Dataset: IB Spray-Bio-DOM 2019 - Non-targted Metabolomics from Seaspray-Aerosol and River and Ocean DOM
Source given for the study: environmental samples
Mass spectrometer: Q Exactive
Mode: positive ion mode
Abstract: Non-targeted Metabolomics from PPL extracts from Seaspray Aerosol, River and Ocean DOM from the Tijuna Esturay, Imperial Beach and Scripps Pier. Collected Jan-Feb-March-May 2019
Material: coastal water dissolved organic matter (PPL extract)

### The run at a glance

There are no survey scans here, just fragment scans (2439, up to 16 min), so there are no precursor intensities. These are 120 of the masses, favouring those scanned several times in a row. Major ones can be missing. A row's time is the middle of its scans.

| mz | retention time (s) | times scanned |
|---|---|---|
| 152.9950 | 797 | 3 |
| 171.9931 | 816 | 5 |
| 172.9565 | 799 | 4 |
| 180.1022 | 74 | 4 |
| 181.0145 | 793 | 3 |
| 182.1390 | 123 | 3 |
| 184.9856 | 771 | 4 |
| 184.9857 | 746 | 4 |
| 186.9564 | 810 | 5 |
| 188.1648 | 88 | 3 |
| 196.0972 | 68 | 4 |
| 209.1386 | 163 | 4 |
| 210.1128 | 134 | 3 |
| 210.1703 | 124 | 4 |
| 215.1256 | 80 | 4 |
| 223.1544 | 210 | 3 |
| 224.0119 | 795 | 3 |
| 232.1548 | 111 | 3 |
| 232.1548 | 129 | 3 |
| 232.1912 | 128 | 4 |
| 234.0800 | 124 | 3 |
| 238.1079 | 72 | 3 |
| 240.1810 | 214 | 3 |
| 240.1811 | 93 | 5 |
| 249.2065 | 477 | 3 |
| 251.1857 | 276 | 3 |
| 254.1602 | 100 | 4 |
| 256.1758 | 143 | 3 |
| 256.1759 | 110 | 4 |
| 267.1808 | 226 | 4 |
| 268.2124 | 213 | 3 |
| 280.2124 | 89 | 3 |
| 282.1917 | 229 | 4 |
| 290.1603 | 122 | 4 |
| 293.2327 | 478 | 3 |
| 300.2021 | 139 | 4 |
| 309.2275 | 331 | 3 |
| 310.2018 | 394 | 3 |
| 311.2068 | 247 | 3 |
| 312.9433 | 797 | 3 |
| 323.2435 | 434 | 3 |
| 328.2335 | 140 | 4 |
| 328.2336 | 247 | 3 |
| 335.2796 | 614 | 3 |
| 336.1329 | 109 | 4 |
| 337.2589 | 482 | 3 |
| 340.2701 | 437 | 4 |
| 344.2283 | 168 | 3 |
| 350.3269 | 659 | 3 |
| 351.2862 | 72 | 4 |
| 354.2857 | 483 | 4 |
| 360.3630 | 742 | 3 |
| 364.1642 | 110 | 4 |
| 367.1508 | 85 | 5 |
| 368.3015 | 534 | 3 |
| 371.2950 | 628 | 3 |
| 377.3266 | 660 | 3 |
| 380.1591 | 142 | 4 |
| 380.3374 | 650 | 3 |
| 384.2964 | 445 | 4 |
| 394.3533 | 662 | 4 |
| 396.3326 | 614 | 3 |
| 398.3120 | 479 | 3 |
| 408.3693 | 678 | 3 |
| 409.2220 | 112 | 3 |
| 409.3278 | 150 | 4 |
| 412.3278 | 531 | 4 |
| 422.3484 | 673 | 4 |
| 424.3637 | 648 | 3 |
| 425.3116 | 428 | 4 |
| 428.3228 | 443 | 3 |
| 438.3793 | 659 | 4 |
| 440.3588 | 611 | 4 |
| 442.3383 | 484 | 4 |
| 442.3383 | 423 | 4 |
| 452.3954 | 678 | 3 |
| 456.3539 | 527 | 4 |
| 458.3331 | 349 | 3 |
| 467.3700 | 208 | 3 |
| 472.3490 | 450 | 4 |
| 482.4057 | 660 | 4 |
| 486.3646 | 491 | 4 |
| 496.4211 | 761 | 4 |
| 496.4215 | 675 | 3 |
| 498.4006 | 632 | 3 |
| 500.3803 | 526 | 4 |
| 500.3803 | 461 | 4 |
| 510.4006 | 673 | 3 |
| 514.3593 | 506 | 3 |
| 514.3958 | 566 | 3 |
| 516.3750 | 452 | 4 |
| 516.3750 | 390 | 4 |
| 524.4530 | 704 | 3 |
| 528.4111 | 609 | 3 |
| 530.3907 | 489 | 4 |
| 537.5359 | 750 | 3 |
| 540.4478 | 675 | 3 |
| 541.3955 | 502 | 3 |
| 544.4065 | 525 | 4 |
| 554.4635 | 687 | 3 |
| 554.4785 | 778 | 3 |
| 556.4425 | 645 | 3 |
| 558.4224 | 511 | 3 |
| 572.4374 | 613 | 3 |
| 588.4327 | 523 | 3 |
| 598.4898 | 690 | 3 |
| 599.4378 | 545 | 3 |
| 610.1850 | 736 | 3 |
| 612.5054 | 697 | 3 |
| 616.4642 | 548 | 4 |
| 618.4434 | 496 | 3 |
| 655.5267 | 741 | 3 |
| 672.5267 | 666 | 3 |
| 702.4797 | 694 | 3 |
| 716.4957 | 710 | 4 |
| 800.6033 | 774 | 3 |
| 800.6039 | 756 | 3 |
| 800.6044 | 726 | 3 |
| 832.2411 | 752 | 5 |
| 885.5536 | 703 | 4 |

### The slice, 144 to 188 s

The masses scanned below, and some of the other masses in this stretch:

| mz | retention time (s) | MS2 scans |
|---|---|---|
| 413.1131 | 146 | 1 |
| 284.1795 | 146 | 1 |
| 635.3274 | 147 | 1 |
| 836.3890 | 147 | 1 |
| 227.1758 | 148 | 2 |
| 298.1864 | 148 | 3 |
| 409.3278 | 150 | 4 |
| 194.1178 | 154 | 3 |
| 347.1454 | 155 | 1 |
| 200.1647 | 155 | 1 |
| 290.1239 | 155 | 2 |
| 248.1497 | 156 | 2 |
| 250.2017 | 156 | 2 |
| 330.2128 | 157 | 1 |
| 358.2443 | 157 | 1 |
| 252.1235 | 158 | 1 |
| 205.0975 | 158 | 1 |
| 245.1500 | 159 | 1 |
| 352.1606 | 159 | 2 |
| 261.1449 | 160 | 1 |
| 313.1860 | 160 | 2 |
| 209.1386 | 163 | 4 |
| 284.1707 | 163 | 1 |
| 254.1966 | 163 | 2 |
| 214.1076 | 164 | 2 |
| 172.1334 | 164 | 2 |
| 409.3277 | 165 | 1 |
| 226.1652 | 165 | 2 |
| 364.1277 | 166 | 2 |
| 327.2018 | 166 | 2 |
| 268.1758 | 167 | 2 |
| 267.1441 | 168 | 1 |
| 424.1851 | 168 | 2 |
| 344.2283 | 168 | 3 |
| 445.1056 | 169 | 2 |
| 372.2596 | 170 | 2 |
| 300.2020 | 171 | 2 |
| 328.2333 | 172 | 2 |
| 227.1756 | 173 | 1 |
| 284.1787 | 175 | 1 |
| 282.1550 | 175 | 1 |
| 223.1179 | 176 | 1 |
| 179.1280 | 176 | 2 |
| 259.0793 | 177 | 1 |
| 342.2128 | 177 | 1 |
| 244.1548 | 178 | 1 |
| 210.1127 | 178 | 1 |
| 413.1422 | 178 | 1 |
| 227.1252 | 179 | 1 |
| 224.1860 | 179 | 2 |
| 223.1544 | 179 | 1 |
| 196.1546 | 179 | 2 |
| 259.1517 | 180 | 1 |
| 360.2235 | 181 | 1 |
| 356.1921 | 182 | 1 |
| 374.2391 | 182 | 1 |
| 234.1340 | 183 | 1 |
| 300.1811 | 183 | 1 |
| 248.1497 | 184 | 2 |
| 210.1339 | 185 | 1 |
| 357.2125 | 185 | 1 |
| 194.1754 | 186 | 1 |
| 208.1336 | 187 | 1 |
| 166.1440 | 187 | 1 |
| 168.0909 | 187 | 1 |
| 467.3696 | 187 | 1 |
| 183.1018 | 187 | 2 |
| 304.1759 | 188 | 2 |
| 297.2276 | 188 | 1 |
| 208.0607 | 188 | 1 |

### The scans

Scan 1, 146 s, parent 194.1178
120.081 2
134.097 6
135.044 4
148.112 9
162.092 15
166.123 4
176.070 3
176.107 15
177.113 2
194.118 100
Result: Ion C11H16NO2+, likely [M+H]+ of C11H15NO2; structure open. (p = 0.86)

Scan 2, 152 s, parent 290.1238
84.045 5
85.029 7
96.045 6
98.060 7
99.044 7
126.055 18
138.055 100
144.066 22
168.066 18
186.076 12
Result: Fragment formulas: 168.066 C8H10NO3+, 144.066 C6H10NO3+, 138.055 C7H8NO2+, 126.055 C6H8NO2+. Ion formula C12H20NO7+; adduct and structure open. (p = 1.00) Class: Organooxygen compounds.

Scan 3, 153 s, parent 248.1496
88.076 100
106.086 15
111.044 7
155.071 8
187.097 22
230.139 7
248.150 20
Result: Ion C11H22NO5+, likely [M+H]+ of C11H21NO5; structure open. (p = 0.95).
Possible structures for C11H21NO5 [M+H]+ (probability): 7-[bis(2-hydroxyethyl)amino]-7-oxoheptanoic acid, O=C(O)CCCCCC(=O)N(CCO)CCO (8%) | O=C(O)CCCCCC(=O)OCCNCCO (in silico) (6%) | other (86%)

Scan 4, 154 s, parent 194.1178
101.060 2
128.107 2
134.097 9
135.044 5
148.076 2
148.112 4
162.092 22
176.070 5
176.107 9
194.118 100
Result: Ion C11H16NO2+, likely [M+H]+ of C11H15NO2; structure open. (p = 0.86)

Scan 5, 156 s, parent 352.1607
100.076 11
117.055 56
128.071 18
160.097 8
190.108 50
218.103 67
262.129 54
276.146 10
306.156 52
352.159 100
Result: Assigned product ions: 262.129 C11H20NO6+, 218.103 C9H16NO5+, 117.055 C5H9O3+. Ion formula C14H26NO9+; adduct and structure open. (p = 1.00) Class: Carboxylic acids and derivatives.

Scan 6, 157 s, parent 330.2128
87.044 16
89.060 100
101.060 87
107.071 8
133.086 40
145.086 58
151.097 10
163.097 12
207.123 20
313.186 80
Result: Fragment formulas: 313.186 C13H29O8+, 145.086 C7H13O3+, 133.086 C6H13O3+, 101.060 C5H9O2+, 89.060 C4H9O2+, 87.044 C4H7O2+. Ion C13H32NO8+, likely [M+NH4]+ of C13H28O8; structure open. (p = 0.99). Class: Glycerolipids.
Possible structures for C13H28O8 [M+NH4]+ (probability): OCCOCCOCCOCC(O)COCCOCCO (in silico) (7%) | OCCOCCOCCOCCOCC(O)COCCO (in silico) (4%) | pentaerythritol ethoxylate (3/4 EO/OH), OCCOCC(COCCO)(COCCO)COCCO (3%) | other (86%)

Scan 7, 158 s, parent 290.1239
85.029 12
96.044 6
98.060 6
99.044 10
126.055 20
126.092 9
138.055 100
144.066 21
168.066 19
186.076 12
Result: Ion formula C12H20NO7+; adduct and structure open. (p = 1.00) Class: Organooxygen compounds.

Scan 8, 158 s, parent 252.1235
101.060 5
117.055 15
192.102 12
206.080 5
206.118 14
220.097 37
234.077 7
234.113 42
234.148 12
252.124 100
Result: Peaks explained: 234.113 C13H16NO3+, 220.097 C12H14NO3+. Ion C13H18NO4+, likely [M+H]+ of C13H17NO4; structure open. (p = 0.92)

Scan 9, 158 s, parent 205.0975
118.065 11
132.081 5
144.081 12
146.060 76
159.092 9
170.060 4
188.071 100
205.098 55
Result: [M+H]+ of Tryptophan (C11H12N2O2); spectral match. C(N)(Cc1c[nH]c2ccccc12)C(=O)O The spectrum does not separate it from O=C(O)CNCc1c[nH]c2ccccc12. Belongs to Organoheterocyclic compounds > Indoles and derivatives.

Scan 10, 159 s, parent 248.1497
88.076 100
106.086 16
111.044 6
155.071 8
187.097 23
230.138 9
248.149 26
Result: Ion C11H22NO5+, likely [M+H]+ of C11H21NO5; structure open. (p = 0.96).
Possible structures for C11H21NO5 [M+H]+ (probability): 7-[bis(2-hydroxyethyl)amino]-7-oxoheptanoic acid, O=C(O)CCCCCC(=O)N(CCO)CCO (8%) | O=C(O)CCCCCC(=O)OCCNCCO (in silico) (6%) | other (86%)

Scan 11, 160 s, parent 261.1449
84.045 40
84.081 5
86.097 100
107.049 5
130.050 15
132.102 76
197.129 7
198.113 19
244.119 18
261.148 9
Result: Level 2: gamma-Glutamylleucine | C11H20N2O5 | [M+H]+ | CC(C)CC(NC(=O)CCC(N)C(=O)O)C(=O)O Stereochemistry is not determined. Compound class: Carboxylic acids and derivatives.

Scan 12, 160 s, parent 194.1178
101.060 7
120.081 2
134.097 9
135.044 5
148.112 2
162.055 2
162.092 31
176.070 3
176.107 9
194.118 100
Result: Ion formula C11H16NO2+; adduct and structure open. (p = 1.00)

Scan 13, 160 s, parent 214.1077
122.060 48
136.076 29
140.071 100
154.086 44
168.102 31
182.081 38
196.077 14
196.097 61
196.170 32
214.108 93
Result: Ion C10H16NO4+, likely [M+H]+ of C10H15NO4; structure open. (p = 0.86)

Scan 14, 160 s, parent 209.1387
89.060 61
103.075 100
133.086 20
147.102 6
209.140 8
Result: Ion formula C9H21O5+; adduct and structure open. (p = 1.00) Class: Organooxygen compounds.

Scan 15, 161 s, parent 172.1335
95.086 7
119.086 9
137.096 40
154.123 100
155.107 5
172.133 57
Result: Putatively gabapentin (C9H17NO2, [M+H]+): NCC1(CC(=O)O)CCCCC1 Regioisomers cannot be ruled out by MS2.

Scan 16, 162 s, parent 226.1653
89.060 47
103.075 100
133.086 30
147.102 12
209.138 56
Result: [M+NH4]+ of C9H20O5, probably COCCOCCOCCOCCO. (p = 0.81). Class: Organooxygen compounds.
Possible structures for C9H20O5 [M+NH4]+ (probability): COCCOCCOCCOCCO (81%) | other (19%)

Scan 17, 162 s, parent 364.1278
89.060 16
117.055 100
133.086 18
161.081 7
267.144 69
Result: Ion C11H26NO10S+, likely [M+NH4]+ of C11H22O10S; structure open. (p = 0.99).
Possible structures for C11H22O10S [M+NH4]+ (probability): COC(=O)COCCOCCOCCOCCOS(=O)(=O)O (in silico) (22%) | other (78%)

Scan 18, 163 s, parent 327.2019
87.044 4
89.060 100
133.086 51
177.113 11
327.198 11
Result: heptaethylene glycol, OCCOCCOCCOCCOCCOCCOCCO; C14H30O8, [M+H]+. No standard was run. (p = 0.97).
Possible structures for C14H30O8 [M+H]+ (probability): heptaethylene glycol, OCCOCCOCCOCCOCCOCCOCCO (97%) | other (3%)

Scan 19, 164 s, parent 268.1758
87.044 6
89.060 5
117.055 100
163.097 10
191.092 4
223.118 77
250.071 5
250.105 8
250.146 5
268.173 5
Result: Ion C11H26NO6+, likely [M+NH4]+ of C11H22O6; structure open. (p = 0.96). Class: Carboxylic acids and derivatives.
Possible structures for C11H22O6 [M+NH4]+ (probability): methyl 2-[2-[2-(2-ethoxyethoxy)ethoxy]ethoxy]acetate, CCOCCOCCOCCOCC(=O)OC (11%) | other (89%)

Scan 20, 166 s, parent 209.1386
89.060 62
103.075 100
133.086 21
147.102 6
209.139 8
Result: Comes out with scan 16, and the two masses fit one molecule, C9H20O5, as [M+NH4]+ there and [M+H]+ here. So this ion is probably C9H21O5+.

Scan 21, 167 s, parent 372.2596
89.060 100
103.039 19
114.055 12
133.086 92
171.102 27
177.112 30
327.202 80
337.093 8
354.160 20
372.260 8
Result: Ion C16H38NO8+, likely [M+NH4]+ of C16H34O8; structure open. (p = 0.91). Class: Organooxygen compounds.
Possible structures for C16H34O8 [M+NH4]+ (probability): CCOCCOCCOCCOCCOCCOCCOCCO (20%) | other (80%)

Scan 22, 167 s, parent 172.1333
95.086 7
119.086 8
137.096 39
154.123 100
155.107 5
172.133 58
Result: Putatively gabapentin (C9H17NO2, [M+H]+): NCC1(CC(=O)O)CCCCC1

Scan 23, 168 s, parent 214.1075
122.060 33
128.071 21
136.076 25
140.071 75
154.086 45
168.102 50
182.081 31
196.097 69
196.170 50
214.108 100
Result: Ion C10H16NO4+, likely [M+H]+ of C10H15NO4; structure open. (p = 0.82)

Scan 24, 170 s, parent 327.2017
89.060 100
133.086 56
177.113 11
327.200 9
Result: Ion formula C14H31O8+; adduct and structure open. (p = 1.00) Class: Organooxygen compounds.

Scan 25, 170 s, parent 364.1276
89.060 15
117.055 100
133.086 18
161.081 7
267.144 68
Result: Ion C11H26NO10S+, likely [M+NH4]+ of C11H22O10S; structure open. (p = 0.99). Class: Organic sulfuric acids and derivatives.
Possible structures for C11H22O10S [M+NH4]+ (probability): COC(=O)COCCOCCOCCOCCOS(=O)(=O)O (in silico) (22%) | other (78%)

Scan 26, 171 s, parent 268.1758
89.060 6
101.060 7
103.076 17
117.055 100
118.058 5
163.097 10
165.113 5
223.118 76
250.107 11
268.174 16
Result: Fragment formulas: 223.118 C9H19O6+, 117.055 C5H9O3+, 103.076 C5H11O2+. Ion C11H26NO6+, likely [M+NH4]+ of C11H22O6; structure open. (p = 0.95).
Possible structures for C11H22O6 [M+NH4]+ (probability): methyl 2-[2-[2-(2-ethoxyethoxy)ethoxy]ethoxy]acetate, CCOCCOCCOCCOCC(=O)OC (11%) | other (89%)

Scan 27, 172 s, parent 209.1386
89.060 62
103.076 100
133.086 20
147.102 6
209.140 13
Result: Elutes with scan 16, and the two masses fit one molecule, C9H20O5, as [M+NH4]+ there and [M+H]+ here. That would make the ion C9H21O5+.

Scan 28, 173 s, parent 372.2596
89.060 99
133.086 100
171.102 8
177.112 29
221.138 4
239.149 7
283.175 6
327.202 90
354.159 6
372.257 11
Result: Ion C16H38NO8+, likely [M+NH4]+ of C16H34O8; structure open. (p = 0.94). Class: Organooxygen compounds.
Possible structures for C16H34O8 [M+NH4]+ (probability): CCOCCOCCOCCOCCOCCOCCOCCO (20%) | other (80%)

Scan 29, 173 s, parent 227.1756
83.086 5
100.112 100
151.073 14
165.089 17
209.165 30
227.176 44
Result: Ion formula C12H23N2O2+; adduct and structure open. (p = 1.00)

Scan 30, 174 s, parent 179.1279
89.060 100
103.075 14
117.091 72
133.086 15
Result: Peaks explained: 117.091 C6H13O2+, 89.060 C4H9O2+. Ion formula C8H19O4+; adduct and structure open. (p = 1.00) Class: Organooxygen compounds.

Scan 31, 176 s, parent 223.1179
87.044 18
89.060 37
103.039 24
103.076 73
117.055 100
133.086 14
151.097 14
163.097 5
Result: Ion C9H19O6+, likely [M+H]+ of C9H18O6; structure open. (p = 0.96)

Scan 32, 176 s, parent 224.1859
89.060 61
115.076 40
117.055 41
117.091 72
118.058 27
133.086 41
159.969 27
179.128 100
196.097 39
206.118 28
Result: Fragments: 179.128 C8H19O4+, 117.091 C6H13O2+. Ion C10H26NO4+, likely [M+NH4]+ of C10H22O4; structure open. (p = 0.92)

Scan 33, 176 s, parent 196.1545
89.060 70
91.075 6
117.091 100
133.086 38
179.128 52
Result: [M+NH4]+ of C8H18O4, probably 2-[2-(2-Ethoxyethoxy)ethoxy]ethanol, CCOCCOCCOCCO. (p = 0.74).
Possible structures for C8H18O4 [M+NH4]+ (probability): 2-[2-(2-Ethoxyethoxy)ethoxy]ethanol, CCOCCOCCOCCO (74%) | other (26%)

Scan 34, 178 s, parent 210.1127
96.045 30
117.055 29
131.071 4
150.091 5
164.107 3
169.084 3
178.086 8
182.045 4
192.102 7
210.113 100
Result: Ion formula C11H16NO3+; adduct and structure open. (p = 1.00)

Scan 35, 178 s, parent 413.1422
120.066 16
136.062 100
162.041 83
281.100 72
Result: The precursor loses C5H8O4 (an anhydropentose) to 281.100. Diagnostic: 136.062 protonated adenine. Neutral formula C15H20N6O8 ([M+H]+); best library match N6-Threonylcarbamoyladenosine, SMILES CC(O)C(NC(=O)Nc1ncnc2c1ncn2C1OC(CO)C(O)C1O)C(=O)O. A positional isomer or stereoisomer could give the same spectrum.

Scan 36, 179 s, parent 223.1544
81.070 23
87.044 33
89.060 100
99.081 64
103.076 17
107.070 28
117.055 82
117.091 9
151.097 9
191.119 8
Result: Ion C10H23O5+, likely [M+H]+ of C10H22O5; structure open. (p = 1.00)

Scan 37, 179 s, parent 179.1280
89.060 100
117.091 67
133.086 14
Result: Appears at about the same time as scan 33, and together they fit one molecule, C8H18O4, as [M+NH4]+ there and [M+H]+ here. The ion is then C8H19O4+.

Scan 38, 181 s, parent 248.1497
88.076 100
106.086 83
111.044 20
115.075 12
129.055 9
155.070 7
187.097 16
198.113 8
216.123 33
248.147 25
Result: Assigned product ions: 216.123 C10H18NO4+, 106.086 C4H12NO2+, 88.076 C4H10NO+. Ion C11H22NO5+, likely [M+H]+ of C11H21NO5; structure open. (p = 1.00).
Possible structures for C11H21NO5 [M+H]+ (probability): 7-[bis(2-hydroxyethyl)amino]-7-oxoheptanoic acid, O=C(O)CCCCCC(=O)N(CCO)CCO (8%) | O=C(O)CCCCCC(=O)OCCNCCO (in silico) (6%) | other (86%)

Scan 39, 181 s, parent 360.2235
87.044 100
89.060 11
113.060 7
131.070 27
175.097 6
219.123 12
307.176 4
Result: Ion formula C14H34NO9+; adduct and structure open. This ion alone may not settle the call. (p = 0.93)

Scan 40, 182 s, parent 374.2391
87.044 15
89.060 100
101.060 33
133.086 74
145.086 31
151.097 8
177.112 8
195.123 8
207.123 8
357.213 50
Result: [M+NH4]+ of C15H32O9; a weak lead is 1,3-bis[2-[2-(2-hydroxyethoxy)ethoxy]ethoxy]propan-2-ol, OCCOCCOCCOCC(O)COCCOCCOCCO or something close to it. (p = 0.50).
Possible structures for C15H32O9 [M+NH4]+ (probability): 1,3-bis[2-[2-(2-hydroxyethoxy)ethoxy]ethoxy]propan-2-ol, OCCOCCOCCOCC(O)COCCOCCOCCO (32%) | OCCOCCOCC(COCCOCCO)OCCOCCO (7%) | OCCOCCOCCOCCOCCOCCOCC(O)CO (4%) | other (57%)

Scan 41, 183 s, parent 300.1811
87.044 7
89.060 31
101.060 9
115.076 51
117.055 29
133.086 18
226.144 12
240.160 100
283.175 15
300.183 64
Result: Ion formula C15H26NO5+; adduct and structure open. (p = 0.99)

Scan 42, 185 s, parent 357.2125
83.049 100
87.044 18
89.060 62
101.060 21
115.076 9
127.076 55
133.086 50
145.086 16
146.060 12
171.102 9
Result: Elutes with scan 40, and together they fit one molecule, C15H32O9, as [M+NH4]+ there and [M+H]+ here. So this ion is probably C15H33O9+.

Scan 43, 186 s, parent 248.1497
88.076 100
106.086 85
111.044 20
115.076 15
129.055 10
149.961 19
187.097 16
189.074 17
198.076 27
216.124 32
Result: Ion C11H22NO5+, likely [M+H]+ of C11H21NO5; structure open. (p = 0.96).
Possible structures for C11H21NO5 [M+H]+ (probability): 7-[bis(2-hydroxyethyl)amino]-7-oxoheptanoic acid, O=C(O)CCCCCC(=O)N(CCO)CCO (8%) | O=C(O)CCCCCC(=O)OCCNCCO (in silico) (6%) | other (86%)

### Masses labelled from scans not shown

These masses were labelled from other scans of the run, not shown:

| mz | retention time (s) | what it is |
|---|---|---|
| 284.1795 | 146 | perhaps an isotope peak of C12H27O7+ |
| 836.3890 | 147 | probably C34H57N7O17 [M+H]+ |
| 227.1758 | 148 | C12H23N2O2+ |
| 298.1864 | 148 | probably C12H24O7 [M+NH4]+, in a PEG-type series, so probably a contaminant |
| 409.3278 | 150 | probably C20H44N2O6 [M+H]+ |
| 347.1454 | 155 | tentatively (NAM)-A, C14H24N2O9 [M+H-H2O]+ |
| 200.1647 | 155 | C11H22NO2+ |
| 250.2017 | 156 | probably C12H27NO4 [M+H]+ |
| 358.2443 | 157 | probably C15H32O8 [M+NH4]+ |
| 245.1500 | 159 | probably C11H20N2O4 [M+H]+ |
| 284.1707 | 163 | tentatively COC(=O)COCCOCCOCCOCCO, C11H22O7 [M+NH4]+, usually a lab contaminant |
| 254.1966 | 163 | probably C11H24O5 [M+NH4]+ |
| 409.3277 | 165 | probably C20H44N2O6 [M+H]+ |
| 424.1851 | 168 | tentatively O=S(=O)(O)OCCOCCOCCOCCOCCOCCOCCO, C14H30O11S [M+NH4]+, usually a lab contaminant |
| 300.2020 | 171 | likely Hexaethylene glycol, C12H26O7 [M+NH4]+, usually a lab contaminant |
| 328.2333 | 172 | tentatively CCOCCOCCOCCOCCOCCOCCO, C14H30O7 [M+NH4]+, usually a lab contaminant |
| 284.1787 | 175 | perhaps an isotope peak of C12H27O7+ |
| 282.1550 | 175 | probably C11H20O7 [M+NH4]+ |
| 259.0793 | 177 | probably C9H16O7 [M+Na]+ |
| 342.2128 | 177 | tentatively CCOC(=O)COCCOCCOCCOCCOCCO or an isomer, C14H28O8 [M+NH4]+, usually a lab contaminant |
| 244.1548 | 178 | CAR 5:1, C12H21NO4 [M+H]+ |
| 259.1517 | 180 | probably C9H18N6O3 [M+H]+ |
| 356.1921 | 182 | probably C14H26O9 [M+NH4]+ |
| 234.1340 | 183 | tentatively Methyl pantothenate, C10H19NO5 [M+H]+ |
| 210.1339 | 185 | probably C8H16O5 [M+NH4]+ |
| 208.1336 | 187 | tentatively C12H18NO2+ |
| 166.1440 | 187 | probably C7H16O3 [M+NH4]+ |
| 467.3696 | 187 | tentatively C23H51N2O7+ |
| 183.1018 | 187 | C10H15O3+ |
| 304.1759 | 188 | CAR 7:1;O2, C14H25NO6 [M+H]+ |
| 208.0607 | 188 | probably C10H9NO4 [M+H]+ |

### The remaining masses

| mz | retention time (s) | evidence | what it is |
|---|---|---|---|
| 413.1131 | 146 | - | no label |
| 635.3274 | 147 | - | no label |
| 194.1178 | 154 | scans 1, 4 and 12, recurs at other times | probably C11H15NO2 [M+H]+ (perhaps background, or a peak's tail) |
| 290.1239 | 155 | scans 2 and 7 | C12H20NO7+ |
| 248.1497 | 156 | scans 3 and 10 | probably C11H21NO5 [M+H]+ |
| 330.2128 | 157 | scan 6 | probably C13H28O8 [M+NH4]+ |
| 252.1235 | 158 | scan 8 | probably C13H17NO4 [M+H]+ |
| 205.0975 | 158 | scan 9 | putatively Tryptophan or an isomer, C11H12N2O2 [M+H]+ |
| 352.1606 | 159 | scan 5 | C14H26NO9+ |
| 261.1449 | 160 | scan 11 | putatively gamma-Glutamylleucine or an isomer, C11H20N2O5 [M+H]+ |
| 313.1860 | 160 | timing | probably [M+H]+ of the molecule that gives 330.2128 (C13H28O8) |
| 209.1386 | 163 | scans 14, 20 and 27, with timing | probably [M+H]+ of the molecule that gives 226.1652 (likely COCCOCCOCCOCCO), usually a lab contaminant |
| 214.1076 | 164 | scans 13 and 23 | probably C10H15NO4 [M+H]+ |
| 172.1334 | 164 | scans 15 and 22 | putatively gabapentin, C9H17NO2 [M+H]+ |
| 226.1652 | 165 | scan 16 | likely COCCOCCOCCOCCO, C9H20O5 [M+NH4]+, usually a lab contaminant |
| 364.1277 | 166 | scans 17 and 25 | probably C11H22O10S [M+NH4]+ |
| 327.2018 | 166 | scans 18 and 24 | heptaethylene glycol, C14H30O8 [M+H]+, usually a lab contaminant |
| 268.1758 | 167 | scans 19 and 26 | probably C11H22O6 [M+NH4]+ |
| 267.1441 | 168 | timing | probably [M+H]+ of the molecule that gives 284.1707 (tentatively COC(=O)COCCOCCOCCOCCO), usually a lab contaminant |
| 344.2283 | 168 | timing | probably [M+NH4]+ of the molecule that gives 327.2018 (heptaethylene glycol), usually a lab contaminant |
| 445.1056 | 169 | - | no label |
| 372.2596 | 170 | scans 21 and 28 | probably C16H34O8 [M+NH4]+, in a PEG-type series, so probably a contaminant |
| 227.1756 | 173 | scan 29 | C12H23N2O2+ |
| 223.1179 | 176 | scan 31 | probably C9H18O6 [M+H]+, in a PEG-type series, so probably a contaminant |
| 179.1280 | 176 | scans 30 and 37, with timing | probably [M+H]+ of the molecule that gives 196.1546 (likely 2-[2-(2-Ethoxyethoxy)ethoxy]ethanol), usually a lab contaminant |
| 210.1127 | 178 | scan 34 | C11H16NO3+ |
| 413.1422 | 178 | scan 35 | putatively N6-Threonylcarbamoyladenosine, C15H20N6O8 [M+H]+ |
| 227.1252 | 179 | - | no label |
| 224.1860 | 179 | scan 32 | probably C10H22O4 [M+NH4]+ |
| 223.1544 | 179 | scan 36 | probably C10H22O5 [M+H]+, in a PEG-type series, so probably a contaminant |
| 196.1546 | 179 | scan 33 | likely 2-[2-(2-Ethoxyethoxy)ethoxy]ethanol, C8H18O4 [M+NH4]+, usually a lab contaminant |
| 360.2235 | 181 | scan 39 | probably C14H34NO9+ |
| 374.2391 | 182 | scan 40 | tentatively 1,3-bis[2-[2-(2-hydroxyethoxy)ethoxy]ethoxy]propan-2-ol or an isomer, C15H32O9 [M+NH4]+, usually a lab contaminant |
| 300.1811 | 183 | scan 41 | C15H26NO5+ |
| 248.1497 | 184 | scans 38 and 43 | probably C11H21NO5 [M+H]+ |
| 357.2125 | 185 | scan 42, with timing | probably [M+H]+ of the molecule that gives 374.2391 (C15H32O9), usually a lab contaminant |
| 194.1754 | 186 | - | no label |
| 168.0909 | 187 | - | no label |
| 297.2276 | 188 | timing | probably [2M+H]+ of the molecule that gives 166.1440 (C7H16O3) |

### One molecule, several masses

- At 157 s, 2 masses probably come from one molecule, C13H28O8: 330.2128 [M+NH4]+ and 313.1860 [M+H]+.
- At 163 s, 2 masses probably come from one molecule, tentatively COC(=O)COCCOCCOCCOCCO (C11H22O7), usually a lab contaminant: 284.1707 [M+NH4]+ and 267.1441 [M+H]+.
- At 165 s, 2 masses probably come from one molecule, likely COCCOCCOCCOCCO (C9H20O5), usually a lab contaminant: 226.1652 [M+NH4]+ and 209.1386 [M+H]+.
- At 166 s, 2 masses probably come from one molecule, heptaethylene glycol (C14H30O8), usually a lab contaminant: 327.2018 [M+H]+ and 344.2283 [M+NH4]+.
- At 179 s, 2 masses probably come from one molecule, likely 2-[2-(2-Ethoxyethoxy)ethoxy]ethanol (C8H18O4), usually a lab contaminant: 196.1546 [M+NH4]+ and 179.1280 [M+H]+.
- At 182 s, 2 masses probably come from one molecule, tentatively 1,3-bis[2-[2-(2-hydroxyethoxy)ethoxy]ethoxy]propan-2-ol or an isomer (C15H32O9), usually a lab contaminant: 374.2391 [M+NH4]+ and 357.2125 [M+H]+.
- At 187 s, 2 masses probably come from one molecule, C7H16O3: 166.1440 [M+NH4]+ and 297.2276 [2M+H]+.